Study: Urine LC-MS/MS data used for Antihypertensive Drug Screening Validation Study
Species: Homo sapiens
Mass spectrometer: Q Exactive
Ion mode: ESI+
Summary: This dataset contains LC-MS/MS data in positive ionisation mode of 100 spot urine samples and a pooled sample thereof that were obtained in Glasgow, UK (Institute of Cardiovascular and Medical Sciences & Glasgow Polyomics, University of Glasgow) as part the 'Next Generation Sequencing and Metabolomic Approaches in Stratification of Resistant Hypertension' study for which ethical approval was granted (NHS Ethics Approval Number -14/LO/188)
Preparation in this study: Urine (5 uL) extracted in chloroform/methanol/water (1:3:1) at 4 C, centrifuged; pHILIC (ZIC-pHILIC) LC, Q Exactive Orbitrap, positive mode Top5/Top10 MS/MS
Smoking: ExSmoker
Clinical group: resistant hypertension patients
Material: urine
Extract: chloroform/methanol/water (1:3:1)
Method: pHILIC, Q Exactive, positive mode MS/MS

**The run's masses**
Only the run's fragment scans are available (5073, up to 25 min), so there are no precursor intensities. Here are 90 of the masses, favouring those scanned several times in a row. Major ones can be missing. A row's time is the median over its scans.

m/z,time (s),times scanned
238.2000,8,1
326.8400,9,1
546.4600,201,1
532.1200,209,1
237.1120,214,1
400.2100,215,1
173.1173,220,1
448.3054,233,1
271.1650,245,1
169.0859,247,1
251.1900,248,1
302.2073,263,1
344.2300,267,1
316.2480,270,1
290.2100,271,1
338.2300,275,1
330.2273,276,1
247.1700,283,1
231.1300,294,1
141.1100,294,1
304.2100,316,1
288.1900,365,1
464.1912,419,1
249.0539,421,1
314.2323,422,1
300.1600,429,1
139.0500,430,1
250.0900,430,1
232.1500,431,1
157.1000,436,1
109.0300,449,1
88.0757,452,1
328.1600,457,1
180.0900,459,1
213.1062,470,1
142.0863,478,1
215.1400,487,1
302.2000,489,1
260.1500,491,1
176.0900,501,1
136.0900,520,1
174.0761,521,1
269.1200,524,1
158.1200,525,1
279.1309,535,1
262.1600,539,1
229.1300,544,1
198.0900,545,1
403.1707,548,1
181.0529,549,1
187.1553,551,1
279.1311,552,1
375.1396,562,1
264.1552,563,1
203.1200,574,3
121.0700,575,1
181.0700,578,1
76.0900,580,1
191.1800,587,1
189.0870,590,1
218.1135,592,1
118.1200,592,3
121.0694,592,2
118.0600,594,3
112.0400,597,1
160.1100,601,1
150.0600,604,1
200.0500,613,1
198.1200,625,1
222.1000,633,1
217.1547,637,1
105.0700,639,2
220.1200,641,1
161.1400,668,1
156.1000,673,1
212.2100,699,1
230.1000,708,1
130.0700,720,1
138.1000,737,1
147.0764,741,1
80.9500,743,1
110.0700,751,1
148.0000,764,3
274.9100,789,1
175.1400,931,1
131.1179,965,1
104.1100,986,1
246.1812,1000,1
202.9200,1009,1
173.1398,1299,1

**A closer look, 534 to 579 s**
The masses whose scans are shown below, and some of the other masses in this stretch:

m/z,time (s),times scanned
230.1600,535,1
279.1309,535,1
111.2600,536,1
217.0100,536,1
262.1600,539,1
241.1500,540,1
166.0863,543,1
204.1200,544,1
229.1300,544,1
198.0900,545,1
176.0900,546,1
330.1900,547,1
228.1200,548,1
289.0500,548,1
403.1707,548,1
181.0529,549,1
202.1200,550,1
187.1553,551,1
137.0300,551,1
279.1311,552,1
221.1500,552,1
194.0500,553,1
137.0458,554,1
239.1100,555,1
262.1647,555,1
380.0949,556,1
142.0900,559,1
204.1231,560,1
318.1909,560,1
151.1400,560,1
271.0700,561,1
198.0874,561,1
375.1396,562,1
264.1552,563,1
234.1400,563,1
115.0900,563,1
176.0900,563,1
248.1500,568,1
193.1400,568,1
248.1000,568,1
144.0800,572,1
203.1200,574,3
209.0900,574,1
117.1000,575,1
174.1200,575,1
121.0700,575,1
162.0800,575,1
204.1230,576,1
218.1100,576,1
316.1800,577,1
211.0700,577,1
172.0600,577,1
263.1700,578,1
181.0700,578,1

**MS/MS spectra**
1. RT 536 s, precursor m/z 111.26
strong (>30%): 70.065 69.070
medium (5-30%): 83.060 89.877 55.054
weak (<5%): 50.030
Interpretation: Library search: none. No confident formula.

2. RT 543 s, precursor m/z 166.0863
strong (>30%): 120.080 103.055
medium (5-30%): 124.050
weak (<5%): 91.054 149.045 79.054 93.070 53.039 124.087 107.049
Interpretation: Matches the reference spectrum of Phenylalanine. Formula C9H11NO2, ion [M+H]+, structure OC(=O)C(N)Cc1ccccc1. Class: Organic acids and derivatives / Carboxylic acids and derivatives.
Assigned peaks: 120.080 C8H10N+ phenylalanine immonium; 107.049 C7H7O+ (C2H5NO lost); 103.055 C8H7+ (CH5NO2 lost); 93.070 C7H9+ (*Cc1ccccc1); 91.054 C7H7+ benzyl/tropylium; 79.054 C6H7+ (*c1ccccc1); 53.039 C4H5+ (C5H7NO2 lost)

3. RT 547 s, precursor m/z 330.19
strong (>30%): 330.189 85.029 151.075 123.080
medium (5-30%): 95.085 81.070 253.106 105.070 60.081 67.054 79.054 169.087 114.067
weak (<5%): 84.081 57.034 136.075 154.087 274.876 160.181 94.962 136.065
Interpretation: Lipid: CAR 9:2;O2 (C16H27NO6, [M+H]+).
Assigned peaks: 330.189 C16H28NO6+ precursor; 151.075 C9H11O2+ (C7H17NO4 lost); 136.075 C8H10NO+ (C8H18O5 lost); 123.080 C8H11O+; 105.070 C8H9+; 95.085 C7H11+; 85.029 C4H5O2+; 84.081 C5H10N+; 81.070 C6H9+; 79.054 C6H7+; 67.054 C5H7+; 60.081 C3H10N+; 57.034 C3H5O+

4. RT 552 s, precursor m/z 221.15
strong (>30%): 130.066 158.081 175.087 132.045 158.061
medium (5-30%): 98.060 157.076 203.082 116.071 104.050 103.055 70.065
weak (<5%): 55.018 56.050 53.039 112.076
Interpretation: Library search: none. No confident formula. By mass alone: 116.071 C5H10NO2+, 70.065 C4H8N+.

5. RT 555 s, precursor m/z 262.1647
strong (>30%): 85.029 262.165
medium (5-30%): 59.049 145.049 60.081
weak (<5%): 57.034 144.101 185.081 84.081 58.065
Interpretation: CAR 5:0;O, C12H23NO5, [M+H]+; acylcarnitine by its class-specific fragments.
Assigned peaks: 262.165 C12H24NO5+ precursor; 145.049 C6H9O4+ (C6H15NO lost); 85.029 C4H5O2+ (C8H19NO3 lost); 60.081 C3H10N+; 59.049 C3H7O+

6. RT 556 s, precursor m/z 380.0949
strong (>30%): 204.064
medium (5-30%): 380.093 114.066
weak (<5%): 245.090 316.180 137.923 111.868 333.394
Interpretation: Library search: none. No confident formula.

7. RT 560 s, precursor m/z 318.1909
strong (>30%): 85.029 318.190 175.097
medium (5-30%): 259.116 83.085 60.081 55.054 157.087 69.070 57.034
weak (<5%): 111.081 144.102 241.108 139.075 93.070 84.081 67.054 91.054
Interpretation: C15H27NO6, seen as [M+H]+. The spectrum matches Suberoyl-L-carnitine, C(CCC(=O)[O-])(OC(=O)CCCCCCC(=O)O)[N+](C)(C)C (MSI level 2).
Assigned peaks: 318.190 C15H28NO6+ precursor; 241.108 C12H17O5+; 175.097 C8H15O4+ (*OC(=O)CCCCCCC(=O)O); 157.087 C8H13O3+ (*C(=O)CCCCCCC(=O)O); 144.102 C7H14NO2+ (*C(CCC(=O)[O-])[N+](C)(C)C); 139.075 C8H11O2+ (C7H17NO4 lost); 111.081 C7H11O+; 85.029 C4H5O2+; 83.085 C6H11+; 69.070 C5H9+; 60.081 C3H10N+ protonated trimethylamine

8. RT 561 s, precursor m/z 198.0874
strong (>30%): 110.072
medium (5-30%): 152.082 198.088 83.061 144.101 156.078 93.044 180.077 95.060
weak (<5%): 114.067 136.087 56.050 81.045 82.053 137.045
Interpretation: C8H11N3O3, seen as [M+H]+. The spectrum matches N-Acetylhistidine, C(C)(=O)NC(Cc1cnc[nH]1)C(=O)O (MSI level 2). Regioisomers cannot be ruled out by MS2. Belongs to Organic acids and derivatives > Carboxylic acids and derivatives.
Assigned peaks: 198.088 C8H12N3O3+ precursor; 180.077 C8H10N3O2+ (H2O lost); 156.078 C6H10N3O2+ (C2H2O lost); 152.082 C7H10N3O+ (CH2O2 lost); 110.072 C5H8N3+ histidine immonium; 95.060 C5H7N2+ (C3H5NO3 lost); 93.044 C5H5N2+ (C3H7NO3 lost); 83.061 C4H7N2+ (*Cc1cnc[nH]1); 81.045 C4H5N2+ (*Cc1cnc[nH]1); 56.050 C3H6N+ (C5H6N2O3 lost)

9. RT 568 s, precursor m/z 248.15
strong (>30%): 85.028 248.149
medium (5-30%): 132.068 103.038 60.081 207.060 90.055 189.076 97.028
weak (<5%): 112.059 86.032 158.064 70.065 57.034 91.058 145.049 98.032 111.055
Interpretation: acylcarnitine; CAR 4:0;O; C11H21NO5; [M+H]+.
Assigned peaks: 248.149 C11H22NO5+ precursor; 189.076 C8H13O5+ (C3H9N lost); 103.038 C4H7O3+ (C7H15NO2 lost); 97.028 C5H5O2+; 90.055 C3H8NO2+ (C8H14O3 lost); 85.028 C4H5O2+ (C7H17NO3 lost); 60.081 C3H10N+ (C8H12O5 lost)

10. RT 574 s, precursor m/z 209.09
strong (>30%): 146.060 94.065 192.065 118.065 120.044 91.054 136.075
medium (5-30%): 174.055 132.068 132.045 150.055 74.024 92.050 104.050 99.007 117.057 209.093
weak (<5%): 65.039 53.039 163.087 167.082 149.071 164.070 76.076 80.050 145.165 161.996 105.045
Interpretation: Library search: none. No confident formula. By mass alone: 136.075 C8H10NO+, 99.007 C4H3O3+, 94.065 C6H8N+, 74.024 C2H4NO2+.

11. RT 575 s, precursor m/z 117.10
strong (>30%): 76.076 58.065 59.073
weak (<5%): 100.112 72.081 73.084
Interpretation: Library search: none. No confident formula.

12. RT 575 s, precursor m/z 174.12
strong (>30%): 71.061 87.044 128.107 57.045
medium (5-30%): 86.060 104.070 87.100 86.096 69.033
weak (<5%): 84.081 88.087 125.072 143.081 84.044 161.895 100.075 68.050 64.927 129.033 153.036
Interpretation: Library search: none. No confident formula.

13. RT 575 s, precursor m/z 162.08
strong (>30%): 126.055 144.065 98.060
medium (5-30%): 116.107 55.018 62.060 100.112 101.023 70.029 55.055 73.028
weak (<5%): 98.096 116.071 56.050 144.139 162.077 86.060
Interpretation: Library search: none. No confident formula. By mass alone: 116.107 C6H14NO+, 55.055 C4H7+.

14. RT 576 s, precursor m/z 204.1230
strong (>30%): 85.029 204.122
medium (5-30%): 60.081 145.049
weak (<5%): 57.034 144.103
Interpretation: [M+H]+, C9H17NO4, CC(=O)OC(CC(=O)[O-])C[N+](C)(C)C, Acetylcarnitine [level 2]. Class: Lipids and lipid-like molecules / Fatty Acyls.
Assigned peaks: 204.122 C9H18NO4+ precursor; 145.049 C6H9O4+ (C3H9N lost); 144.103 C7H14NO2+ (C2H4O2 lost); 85.029 C4H5O2+ acylcarnitine marker; 60.081 C3H10N+ protonated trimethylamine; 57.034 C3H5O+ (C6H13NO3 lost)

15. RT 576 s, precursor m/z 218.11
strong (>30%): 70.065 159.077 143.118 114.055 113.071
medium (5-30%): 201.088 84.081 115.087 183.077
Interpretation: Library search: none. No confident formula. By mass alone: 143.118 C7H15N2O+.

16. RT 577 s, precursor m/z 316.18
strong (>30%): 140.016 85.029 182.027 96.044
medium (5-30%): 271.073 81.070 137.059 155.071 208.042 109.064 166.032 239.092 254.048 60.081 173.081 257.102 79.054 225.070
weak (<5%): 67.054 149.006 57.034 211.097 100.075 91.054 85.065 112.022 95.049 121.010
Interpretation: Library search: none. No confident formula. By mass alone: 109.064 C7H9O+, 96.044 C5H6NO+, 85.029 C4H5O2+, 81.070 C6H9+, 79.054 C6H7+, 60.081 C3H10N+.

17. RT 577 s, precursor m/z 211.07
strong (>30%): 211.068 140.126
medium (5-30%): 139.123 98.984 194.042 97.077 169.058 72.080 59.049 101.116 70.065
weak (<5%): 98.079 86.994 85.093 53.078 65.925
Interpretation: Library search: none. No confident formula. By mass alone: 97.077 C5H9N2+, 72.080 C4H10N+, 70.065 C4H8N+, 59.049 C3H7O+.

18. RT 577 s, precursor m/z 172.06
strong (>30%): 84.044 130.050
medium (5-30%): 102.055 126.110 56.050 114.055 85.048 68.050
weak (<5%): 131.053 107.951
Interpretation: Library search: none. No confident formula. By mass alone: 130.050 C5H8NO3+, 114.055 C5H8NO2+, 102.055 C4H8NO2+, 84.044 C4H6NO+, 68.050 C4H6N+, 56.050 C3H6N+.

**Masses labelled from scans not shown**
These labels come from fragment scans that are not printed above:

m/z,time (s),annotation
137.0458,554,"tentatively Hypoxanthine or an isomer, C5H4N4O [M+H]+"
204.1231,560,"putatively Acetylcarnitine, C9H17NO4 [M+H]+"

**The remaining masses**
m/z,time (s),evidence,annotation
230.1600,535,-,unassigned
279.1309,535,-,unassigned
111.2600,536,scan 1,unassigned
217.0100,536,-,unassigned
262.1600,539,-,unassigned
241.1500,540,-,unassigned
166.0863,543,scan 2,"putatively Phenylalanine, C9H11NO2 [M+H]+"
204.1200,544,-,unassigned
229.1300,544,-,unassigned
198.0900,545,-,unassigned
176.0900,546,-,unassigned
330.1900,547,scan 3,"CAR 9:2;O2, C16H27NO6 [M+H]+"
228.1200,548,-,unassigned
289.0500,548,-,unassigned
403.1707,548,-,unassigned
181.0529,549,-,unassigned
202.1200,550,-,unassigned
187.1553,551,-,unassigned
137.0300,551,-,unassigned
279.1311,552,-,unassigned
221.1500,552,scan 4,unassigned
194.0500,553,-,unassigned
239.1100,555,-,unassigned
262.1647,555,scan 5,"CAR 5:0;O, C12H23NO5 [M+H]+"
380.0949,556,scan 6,unassigned
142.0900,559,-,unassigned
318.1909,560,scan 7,"putatively Suberoyl-L-carnitine, C15H27NO6 [M+H]+"
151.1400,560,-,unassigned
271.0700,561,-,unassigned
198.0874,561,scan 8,"putatively N-Acetylhistidine, C8H11N3O3 [M+H]+"
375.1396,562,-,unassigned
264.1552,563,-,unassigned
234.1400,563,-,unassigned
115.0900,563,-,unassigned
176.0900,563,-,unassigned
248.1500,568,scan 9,"CAR 4:0;O, C11H21NO5 [M+H]+"
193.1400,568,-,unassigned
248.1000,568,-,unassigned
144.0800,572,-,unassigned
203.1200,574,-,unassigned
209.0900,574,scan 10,unassigned
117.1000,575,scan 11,unassigned
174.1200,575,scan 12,unassigned
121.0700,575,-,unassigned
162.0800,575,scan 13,unassigned
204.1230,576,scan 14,"putatively Acetylcarnitine, C9H17NO4 [M+H]+"
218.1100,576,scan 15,unassigned
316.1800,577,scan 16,unassigned
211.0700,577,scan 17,unassigned
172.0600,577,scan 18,unassigned
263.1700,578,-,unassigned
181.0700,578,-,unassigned